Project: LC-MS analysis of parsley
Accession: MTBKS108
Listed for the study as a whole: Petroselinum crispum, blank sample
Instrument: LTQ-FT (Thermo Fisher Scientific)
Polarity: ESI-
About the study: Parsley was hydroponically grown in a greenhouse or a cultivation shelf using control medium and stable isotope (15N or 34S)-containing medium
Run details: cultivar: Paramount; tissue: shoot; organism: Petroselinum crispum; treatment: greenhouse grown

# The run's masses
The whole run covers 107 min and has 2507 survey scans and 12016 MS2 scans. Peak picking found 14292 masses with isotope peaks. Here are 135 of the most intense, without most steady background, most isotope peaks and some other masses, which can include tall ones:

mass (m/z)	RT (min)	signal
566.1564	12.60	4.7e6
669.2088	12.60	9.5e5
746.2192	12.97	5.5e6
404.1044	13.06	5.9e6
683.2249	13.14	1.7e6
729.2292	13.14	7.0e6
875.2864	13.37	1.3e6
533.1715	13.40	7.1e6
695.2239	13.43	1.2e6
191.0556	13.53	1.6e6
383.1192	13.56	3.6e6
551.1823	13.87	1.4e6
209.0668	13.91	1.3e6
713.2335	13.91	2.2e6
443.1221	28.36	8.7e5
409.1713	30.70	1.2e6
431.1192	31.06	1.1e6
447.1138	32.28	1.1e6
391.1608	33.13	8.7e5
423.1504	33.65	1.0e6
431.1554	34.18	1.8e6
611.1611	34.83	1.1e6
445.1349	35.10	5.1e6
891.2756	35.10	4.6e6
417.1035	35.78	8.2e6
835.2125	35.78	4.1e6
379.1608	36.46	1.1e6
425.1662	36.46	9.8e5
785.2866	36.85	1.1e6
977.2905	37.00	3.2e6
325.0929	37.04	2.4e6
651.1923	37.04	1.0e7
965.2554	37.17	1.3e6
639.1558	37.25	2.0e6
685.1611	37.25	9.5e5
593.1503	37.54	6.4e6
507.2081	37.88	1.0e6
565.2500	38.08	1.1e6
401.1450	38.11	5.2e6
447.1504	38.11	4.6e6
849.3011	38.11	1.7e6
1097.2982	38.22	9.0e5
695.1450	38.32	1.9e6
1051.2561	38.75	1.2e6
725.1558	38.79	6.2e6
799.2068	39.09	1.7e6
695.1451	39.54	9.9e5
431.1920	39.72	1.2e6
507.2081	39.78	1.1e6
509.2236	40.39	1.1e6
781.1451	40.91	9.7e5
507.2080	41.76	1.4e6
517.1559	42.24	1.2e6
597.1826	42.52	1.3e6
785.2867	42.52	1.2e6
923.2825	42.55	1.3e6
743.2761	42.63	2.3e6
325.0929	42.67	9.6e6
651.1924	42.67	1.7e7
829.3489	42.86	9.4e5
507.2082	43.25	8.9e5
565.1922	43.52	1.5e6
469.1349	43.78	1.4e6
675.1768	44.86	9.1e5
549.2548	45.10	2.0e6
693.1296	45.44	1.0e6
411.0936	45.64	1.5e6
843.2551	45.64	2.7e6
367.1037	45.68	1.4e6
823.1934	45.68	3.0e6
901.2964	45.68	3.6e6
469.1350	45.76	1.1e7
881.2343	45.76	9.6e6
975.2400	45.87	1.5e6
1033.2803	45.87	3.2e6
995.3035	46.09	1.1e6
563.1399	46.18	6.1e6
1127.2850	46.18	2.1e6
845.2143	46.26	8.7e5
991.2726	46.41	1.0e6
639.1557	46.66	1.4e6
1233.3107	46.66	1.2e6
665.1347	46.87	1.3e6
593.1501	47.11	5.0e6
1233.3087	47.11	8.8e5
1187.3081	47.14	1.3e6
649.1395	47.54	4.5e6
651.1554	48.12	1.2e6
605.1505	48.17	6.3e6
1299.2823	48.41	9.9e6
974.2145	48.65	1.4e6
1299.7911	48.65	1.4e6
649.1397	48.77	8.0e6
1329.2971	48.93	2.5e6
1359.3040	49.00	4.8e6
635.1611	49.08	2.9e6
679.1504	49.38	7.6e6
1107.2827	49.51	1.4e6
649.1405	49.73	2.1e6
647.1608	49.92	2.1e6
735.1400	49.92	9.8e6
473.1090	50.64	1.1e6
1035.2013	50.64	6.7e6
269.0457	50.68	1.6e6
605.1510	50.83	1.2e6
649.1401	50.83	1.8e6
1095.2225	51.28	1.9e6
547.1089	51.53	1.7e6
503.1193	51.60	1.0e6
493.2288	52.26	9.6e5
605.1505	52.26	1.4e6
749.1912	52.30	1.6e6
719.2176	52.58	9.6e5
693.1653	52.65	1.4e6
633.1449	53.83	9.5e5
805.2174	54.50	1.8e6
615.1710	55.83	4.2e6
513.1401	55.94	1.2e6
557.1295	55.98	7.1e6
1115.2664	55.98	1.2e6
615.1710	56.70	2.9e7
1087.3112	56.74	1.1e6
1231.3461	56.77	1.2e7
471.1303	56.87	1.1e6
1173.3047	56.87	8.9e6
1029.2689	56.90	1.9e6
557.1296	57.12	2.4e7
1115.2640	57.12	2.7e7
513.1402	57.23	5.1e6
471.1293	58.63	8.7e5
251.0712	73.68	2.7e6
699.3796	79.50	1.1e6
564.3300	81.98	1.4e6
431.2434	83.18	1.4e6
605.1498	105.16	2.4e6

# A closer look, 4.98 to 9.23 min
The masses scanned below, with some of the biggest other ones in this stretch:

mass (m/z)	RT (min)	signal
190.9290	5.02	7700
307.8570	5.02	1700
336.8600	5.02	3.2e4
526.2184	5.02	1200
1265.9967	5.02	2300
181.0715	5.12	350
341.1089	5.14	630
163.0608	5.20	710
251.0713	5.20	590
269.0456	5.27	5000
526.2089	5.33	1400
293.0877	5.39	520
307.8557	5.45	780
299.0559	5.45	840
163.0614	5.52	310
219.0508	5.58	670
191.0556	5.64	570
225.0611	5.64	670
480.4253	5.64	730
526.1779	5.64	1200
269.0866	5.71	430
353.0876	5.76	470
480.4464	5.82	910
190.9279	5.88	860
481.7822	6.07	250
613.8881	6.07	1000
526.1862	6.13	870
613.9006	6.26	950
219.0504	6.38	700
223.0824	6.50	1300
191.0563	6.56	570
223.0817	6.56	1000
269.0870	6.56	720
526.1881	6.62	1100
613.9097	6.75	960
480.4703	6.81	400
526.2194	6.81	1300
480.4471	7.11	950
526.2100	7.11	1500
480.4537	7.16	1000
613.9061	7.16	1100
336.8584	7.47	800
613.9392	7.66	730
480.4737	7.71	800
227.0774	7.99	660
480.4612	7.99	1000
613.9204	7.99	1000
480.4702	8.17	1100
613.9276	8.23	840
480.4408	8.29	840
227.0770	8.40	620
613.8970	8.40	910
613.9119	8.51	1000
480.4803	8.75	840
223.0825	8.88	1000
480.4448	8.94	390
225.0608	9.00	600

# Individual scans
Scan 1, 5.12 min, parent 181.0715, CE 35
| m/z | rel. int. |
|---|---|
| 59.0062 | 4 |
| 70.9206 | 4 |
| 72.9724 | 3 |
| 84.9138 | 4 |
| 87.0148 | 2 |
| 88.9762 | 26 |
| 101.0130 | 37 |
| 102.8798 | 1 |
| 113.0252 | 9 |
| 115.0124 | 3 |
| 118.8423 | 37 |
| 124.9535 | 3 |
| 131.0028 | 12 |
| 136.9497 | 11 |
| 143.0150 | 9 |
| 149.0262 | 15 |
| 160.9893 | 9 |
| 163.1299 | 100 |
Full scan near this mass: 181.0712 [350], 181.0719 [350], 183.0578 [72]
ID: Best ion formula, uncertain: C6H13O6-. Some main peaks are unassigned, so the spectrum may be mixed.

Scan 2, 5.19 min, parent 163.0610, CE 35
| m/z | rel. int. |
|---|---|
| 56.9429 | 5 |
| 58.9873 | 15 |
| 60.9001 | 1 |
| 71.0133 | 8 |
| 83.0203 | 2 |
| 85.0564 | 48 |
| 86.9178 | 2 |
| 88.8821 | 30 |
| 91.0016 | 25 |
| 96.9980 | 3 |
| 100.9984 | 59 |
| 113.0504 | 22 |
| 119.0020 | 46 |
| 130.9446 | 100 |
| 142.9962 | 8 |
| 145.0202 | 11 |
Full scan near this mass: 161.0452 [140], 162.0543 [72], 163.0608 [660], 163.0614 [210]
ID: Best ion formula, uncertain: C6H11O5-. Some main peaks are unassigned, so the spectrum may be mixed.

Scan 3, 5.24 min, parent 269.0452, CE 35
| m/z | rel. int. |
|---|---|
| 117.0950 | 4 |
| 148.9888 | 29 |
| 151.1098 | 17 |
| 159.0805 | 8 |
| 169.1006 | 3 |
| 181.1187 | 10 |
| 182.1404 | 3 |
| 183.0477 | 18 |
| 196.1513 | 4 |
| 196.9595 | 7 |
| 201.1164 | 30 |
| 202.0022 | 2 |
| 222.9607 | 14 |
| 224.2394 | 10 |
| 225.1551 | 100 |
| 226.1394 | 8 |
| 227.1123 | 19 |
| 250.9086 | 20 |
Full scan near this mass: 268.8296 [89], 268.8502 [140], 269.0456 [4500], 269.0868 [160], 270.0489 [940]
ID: Best ion formula, uncertain: C15H9O5-. A better scan would help confirm this. Some main peaks are unassigned, so the spectrum may be mixed.

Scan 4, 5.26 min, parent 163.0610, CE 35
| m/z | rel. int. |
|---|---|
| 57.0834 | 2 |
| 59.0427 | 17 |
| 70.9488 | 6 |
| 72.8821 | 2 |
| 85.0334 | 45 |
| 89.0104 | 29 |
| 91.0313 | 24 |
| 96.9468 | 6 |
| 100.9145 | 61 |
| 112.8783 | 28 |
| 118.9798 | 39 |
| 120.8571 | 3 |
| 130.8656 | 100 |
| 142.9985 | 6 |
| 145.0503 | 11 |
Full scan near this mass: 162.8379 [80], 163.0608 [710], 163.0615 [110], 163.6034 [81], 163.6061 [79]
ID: Best ion formula, uncertain: C6H11O5-. Some main peaks are unassigned, so the spectrum may be mixed.

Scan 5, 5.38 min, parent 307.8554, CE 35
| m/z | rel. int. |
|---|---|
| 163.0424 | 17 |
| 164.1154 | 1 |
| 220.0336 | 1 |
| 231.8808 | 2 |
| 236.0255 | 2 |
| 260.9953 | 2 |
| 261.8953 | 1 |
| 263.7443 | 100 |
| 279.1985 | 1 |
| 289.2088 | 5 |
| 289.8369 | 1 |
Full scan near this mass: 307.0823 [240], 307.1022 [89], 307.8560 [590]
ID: Best ion formula, uncertain: C7H4Br2NO3-. A better scan would help confirm this. Some main peaks are unassigned, so the spectrum may be mixed.

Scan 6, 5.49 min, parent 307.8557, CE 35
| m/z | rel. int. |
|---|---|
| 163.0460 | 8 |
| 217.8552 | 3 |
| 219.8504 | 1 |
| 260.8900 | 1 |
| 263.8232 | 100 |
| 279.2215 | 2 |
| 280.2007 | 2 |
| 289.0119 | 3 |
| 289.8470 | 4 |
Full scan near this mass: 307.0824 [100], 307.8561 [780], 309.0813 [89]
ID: Reads as inorganic or metal-containing ion.

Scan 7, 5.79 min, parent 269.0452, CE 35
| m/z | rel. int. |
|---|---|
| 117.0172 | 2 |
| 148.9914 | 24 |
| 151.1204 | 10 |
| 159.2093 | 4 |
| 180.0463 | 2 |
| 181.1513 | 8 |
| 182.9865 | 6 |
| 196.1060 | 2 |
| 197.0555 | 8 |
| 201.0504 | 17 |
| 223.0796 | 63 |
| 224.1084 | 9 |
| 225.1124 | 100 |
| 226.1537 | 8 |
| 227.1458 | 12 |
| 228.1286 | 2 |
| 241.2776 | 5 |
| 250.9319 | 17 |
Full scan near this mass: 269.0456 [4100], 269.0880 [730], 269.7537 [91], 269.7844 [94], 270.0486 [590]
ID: Best ion formula, uncertain: C15H9O5-. Some main peaks are unassigned, so the spectrum may be mixed.

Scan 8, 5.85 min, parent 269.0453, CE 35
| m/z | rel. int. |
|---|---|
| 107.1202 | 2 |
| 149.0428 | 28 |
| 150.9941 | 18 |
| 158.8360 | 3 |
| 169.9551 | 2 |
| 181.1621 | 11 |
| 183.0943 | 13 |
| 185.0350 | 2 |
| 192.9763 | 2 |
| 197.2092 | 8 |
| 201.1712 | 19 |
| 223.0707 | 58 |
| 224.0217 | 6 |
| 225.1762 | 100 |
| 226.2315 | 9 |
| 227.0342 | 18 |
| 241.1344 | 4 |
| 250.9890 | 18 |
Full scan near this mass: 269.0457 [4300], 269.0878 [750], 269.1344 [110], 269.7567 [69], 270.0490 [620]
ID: Best ion formula, uncertain: C15H9O5-. A better scan would help confirm this. Some main peaks are unassigned, so the spectrum may be mixed.

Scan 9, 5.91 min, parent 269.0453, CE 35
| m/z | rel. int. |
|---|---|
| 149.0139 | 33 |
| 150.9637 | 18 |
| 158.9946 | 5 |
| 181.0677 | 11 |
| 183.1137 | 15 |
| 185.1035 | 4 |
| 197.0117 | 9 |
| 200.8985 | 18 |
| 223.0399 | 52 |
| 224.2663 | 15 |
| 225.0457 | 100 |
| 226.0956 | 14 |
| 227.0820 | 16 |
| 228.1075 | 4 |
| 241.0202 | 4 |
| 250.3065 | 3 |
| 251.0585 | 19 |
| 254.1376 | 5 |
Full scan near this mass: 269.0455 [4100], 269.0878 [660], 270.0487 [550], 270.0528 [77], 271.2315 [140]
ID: Best ion formula, uncertain: C15H9O5-. Some main peaks are unassigned, so the spectrum may be mixed.

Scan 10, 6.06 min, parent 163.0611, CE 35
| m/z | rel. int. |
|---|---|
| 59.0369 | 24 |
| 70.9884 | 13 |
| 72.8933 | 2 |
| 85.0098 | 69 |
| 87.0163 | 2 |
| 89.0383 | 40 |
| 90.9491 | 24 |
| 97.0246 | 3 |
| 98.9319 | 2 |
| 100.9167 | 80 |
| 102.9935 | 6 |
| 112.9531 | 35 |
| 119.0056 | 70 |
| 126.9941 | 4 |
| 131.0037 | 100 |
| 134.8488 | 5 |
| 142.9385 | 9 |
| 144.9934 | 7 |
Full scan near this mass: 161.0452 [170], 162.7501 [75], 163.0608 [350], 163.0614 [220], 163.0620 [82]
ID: Best ion formula, uncertain: C6H11O5-. Some main peaks are unassigned, so the spectrum may be mixed. The spectrum may be mixed.

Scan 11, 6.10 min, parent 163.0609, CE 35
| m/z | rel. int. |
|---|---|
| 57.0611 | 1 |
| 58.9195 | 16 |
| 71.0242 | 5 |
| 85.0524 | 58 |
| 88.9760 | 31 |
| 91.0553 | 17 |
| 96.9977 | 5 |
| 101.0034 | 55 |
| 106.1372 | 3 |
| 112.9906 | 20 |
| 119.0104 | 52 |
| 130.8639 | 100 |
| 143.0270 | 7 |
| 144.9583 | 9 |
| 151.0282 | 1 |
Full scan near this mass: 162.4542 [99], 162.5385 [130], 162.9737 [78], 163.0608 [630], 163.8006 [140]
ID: Best ion formula, uncertain: C6H11O5-. Some main peaks are unassigned, so the spectrum may be mixed.

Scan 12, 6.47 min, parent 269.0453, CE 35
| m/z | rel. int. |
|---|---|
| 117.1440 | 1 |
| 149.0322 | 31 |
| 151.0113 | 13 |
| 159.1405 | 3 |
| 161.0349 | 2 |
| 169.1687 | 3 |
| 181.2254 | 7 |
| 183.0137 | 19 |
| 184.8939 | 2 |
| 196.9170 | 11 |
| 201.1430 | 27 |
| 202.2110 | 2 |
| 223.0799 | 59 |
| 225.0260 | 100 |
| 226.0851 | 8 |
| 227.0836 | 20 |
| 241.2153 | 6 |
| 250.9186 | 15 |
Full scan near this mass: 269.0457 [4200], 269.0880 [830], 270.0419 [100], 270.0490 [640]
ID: Best ion formula, uncertain: C15H9O5-. Some main peaks are unassigned, so the spectrum may be mixed.

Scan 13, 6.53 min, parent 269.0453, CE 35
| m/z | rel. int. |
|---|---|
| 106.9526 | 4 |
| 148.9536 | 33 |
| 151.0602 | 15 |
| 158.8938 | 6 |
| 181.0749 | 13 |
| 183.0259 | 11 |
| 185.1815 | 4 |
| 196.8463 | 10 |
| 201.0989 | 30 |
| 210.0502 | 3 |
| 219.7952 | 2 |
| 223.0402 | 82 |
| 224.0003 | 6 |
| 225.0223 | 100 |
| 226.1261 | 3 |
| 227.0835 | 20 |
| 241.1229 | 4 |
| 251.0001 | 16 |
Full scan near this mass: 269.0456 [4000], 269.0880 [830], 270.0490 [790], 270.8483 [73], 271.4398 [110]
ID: Best ion formula, uncertain: C15H9O5-. Some main peaks are unassigned, so the spectrum may be mixed.

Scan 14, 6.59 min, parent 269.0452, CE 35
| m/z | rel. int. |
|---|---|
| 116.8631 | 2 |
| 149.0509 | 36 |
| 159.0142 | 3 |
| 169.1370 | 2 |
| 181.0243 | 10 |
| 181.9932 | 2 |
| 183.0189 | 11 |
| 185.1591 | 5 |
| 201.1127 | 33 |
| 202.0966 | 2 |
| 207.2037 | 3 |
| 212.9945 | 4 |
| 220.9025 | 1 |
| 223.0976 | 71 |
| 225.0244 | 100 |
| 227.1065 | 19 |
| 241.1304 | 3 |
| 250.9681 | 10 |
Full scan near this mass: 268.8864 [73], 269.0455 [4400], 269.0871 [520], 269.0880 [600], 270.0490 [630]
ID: Best ion formula, uncertain: C15H9O5-. A better scan would help confirm this. Some main peaks are unassigned, so the spectrum may be mixed.

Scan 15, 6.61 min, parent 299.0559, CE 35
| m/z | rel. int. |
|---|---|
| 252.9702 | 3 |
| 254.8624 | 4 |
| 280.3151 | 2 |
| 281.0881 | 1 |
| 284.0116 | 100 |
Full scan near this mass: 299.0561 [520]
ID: Best ion formula, uncertain: C16H11O6-. Some main peaks are unassigned, so the spectrum may be mixed.

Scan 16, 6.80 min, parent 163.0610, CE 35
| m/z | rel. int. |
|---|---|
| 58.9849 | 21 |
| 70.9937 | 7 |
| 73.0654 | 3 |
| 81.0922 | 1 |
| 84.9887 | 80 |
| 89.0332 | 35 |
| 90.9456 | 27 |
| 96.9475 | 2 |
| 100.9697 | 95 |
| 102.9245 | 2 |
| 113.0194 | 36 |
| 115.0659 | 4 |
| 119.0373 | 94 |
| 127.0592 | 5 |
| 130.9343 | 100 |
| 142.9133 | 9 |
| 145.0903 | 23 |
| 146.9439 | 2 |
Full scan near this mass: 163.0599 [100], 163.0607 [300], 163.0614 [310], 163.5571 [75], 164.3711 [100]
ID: Best ion formula, uncertain: C6H11O5-. Some main peaks are unassigned, so the spectrum may be mixed. The spectrum may be mixed.

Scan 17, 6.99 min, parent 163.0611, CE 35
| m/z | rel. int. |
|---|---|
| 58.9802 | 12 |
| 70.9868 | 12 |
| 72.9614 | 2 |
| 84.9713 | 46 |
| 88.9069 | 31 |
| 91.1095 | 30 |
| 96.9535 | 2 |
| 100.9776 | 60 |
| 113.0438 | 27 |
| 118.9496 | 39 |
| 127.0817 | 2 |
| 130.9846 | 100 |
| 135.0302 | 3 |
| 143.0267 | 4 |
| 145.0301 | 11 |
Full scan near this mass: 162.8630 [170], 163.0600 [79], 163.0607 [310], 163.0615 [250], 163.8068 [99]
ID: Best ion formula, uncertain: C6H11O5-. Some main peaks are unassigned, so the spectrum may be mixed. The spectrum may be mixed.

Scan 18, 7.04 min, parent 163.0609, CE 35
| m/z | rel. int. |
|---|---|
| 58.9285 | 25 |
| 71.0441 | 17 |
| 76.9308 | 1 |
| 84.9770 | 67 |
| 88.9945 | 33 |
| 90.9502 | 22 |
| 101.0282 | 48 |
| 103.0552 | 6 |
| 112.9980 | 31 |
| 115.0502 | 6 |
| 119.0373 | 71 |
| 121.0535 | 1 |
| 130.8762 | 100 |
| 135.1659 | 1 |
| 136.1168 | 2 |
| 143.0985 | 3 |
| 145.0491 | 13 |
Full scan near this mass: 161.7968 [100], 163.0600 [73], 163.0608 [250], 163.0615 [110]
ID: Best ion formula, uncertain: C6H11O5-. Some main peaks are unassigned, so the spectrum may be mixed.

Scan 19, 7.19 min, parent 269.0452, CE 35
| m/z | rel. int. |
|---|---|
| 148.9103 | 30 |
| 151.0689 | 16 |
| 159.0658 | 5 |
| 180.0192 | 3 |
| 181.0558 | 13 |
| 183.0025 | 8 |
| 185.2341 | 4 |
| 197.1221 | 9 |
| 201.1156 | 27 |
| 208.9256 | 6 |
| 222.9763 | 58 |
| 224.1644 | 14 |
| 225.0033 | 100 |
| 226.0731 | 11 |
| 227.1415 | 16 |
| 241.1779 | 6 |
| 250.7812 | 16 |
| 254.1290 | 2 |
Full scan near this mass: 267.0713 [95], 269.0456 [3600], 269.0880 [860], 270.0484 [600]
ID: Best ion formula, uncertain: C15H9O5-. A better scan would help confirm this. Some main peaks are unassigned, so the spectrum may be mixed.

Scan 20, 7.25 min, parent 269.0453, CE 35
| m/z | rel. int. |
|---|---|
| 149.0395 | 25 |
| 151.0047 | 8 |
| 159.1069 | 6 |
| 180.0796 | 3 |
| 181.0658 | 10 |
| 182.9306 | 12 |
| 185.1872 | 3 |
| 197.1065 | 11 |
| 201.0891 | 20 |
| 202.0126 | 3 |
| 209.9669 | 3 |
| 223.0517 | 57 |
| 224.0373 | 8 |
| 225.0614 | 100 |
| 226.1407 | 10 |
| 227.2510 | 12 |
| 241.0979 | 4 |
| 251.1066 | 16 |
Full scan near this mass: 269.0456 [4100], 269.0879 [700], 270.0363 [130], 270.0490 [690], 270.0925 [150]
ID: Best ion formula, uncertain: C15H9O5-. Some main peaks are unassigned, so the spectrum may be mixed.

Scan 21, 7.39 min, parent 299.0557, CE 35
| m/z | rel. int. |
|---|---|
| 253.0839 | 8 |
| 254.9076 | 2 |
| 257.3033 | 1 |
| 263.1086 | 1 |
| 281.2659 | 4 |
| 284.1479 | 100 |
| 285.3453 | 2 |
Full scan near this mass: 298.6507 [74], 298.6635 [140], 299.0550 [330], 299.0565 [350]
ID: Best ion formula, uncertain: C16H11O6-. Some main peaks are unassigned, so the spectrum may be mixed. The spectrum may be mixed.

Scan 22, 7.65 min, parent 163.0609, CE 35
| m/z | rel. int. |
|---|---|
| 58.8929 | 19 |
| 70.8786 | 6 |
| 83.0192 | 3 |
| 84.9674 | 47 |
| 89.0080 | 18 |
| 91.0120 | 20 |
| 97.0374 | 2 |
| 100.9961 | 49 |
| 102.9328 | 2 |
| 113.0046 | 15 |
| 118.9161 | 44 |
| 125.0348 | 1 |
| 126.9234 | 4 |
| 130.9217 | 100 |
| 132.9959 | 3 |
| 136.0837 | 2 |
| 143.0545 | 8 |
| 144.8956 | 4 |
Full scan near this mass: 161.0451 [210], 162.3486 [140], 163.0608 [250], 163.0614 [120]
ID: Best ion formula, uncertain: C6H11O5-. Some main peaks are unassigned, so the spectrum may be mixed.

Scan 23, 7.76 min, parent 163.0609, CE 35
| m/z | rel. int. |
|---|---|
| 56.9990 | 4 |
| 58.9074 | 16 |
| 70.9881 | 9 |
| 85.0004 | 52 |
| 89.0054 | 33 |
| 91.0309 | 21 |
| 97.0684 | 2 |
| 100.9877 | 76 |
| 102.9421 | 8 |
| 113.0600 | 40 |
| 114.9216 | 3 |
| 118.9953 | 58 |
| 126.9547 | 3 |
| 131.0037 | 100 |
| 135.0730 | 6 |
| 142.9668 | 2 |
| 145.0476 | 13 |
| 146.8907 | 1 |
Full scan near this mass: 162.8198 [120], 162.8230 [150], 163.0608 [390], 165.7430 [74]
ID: Best ion formula, uncertain: C6H11O5-. Some main peaks are unassigned, so the spectrum may be mixed.

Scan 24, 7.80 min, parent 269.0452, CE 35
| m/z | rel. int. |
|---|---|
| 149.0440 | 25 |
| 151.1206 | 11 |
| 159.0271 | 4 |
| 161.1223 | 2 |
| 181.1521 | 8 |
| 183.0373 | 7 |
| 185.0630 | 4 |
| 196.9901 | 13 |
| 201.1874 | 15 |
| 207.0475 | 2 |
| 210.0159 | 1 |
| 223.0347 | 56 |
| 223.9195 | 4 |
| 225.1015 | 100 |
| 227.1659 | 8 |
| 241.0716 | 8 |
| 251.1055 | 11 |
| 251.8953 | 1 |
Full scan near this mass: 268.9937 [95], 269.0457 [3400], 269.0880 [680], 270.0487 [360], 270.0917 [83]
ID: Best ion formula, uncertain: C15H9O5-. A better scan would help confirm this. Some main peaks are unassigned, so the spectrum may be mixed.

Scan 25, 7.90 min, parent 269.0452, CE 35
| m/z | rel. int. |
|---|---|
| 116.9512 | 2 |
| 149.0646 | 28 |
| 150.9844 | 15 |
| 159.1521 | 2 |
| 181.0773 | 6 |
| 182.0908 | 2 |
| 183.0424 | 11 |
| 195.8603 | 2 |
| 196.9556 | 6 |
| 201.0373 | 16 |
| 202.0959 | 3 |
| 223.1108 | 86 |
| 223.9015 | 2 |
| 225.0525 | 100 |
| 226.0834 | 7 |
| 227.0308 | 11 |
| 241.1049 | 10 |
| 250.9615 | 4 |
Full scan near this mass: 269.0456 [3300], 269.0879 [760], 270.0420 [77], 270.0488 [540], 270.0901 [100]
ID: Best ion formula, uncertain: C15H9O5-. Some main peaks are unassigned, so the spectrum may be mixed.

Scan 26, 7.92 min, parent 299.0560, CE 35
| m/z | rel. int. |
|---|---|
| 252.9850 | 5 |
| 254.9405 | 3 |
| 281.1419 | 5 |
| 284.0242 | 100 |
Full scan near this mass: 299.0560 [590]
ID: Best ion formula, uncertain: C16H11O6-. Some main peaks are unassigned, so the spectrum may be mixed.

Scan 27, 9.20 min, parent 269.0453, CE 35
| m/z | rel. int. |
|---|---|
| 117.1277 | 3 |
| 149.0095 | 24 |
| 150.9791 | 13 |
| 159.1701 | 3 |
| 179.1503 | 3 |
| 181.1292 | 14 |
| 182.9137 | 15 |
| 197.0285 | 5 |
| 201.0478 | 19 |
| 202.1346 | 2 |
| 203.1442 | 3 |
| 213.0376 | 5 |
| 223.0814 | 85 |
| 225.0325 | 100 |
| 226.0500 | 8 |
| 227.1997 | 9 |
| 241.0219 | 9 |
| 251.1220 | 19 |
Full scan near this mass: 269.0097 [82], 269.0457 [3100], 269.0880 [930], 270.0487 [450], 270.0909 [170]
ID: Best ion formula, uncertain: C15H9O5-. Some main peaks are unassigned, so the spectrum may be mixed.

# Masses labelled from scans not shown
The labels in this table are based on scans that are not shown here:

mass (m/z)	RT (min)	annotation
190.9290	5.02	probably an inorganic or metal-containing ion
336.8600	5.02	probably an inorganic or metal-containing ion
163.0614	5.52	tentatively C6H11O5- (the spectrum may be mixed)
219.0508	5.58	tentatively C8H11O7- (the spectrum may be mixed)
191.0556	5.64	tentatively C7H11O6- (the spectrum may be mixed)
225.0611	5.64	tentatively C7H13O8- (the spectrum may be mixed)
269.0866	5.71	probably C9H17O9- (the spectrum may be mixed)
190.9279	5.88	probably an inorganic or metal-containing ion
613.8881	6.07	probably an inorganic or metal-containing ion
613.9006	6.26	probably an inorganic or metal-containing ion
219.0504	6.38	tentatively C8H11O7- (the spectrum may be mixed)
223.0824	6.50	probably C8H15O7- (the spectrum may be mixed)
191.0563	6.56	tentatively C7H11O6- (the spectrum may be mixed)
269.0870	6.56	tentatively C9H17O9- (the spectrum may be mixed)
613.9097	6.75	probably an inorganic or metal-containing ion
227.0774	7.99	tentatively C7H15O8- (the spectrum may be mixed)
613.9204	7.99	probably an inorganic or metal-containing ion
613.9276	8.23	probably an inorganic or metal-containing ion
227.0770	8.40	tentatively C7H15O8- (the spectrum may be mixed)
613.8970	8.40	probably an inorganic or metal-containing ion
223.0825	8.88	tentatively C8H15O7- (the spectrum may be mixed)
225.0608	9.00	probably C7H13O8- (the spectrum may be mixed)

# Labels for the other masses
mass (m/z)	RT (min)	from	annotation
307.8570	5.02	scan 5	tentatively C7H4Br2NO3- (the spectrum may be mixed)
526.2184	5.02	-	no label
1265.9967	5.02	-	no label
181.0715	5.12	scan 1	tentatively C6H13O6- (the spectrum may be mixed)
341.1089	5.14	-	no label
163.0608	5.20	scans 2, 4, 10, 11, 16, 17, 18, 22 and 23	tentatively C6H11O5- (the spectrum may be mixed)
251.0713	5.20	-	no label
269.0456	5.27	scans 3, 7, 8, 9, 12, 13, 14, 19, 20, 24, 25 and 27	tentatively C15H9O5- (the spectrum may be mixed)
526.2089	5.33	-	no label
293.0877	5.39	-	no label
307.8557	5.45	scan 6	probably an inorganic or metal-containing ion
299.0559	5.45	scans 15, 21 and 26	tentatively C16H11O6- (the spectrum may be mixed)
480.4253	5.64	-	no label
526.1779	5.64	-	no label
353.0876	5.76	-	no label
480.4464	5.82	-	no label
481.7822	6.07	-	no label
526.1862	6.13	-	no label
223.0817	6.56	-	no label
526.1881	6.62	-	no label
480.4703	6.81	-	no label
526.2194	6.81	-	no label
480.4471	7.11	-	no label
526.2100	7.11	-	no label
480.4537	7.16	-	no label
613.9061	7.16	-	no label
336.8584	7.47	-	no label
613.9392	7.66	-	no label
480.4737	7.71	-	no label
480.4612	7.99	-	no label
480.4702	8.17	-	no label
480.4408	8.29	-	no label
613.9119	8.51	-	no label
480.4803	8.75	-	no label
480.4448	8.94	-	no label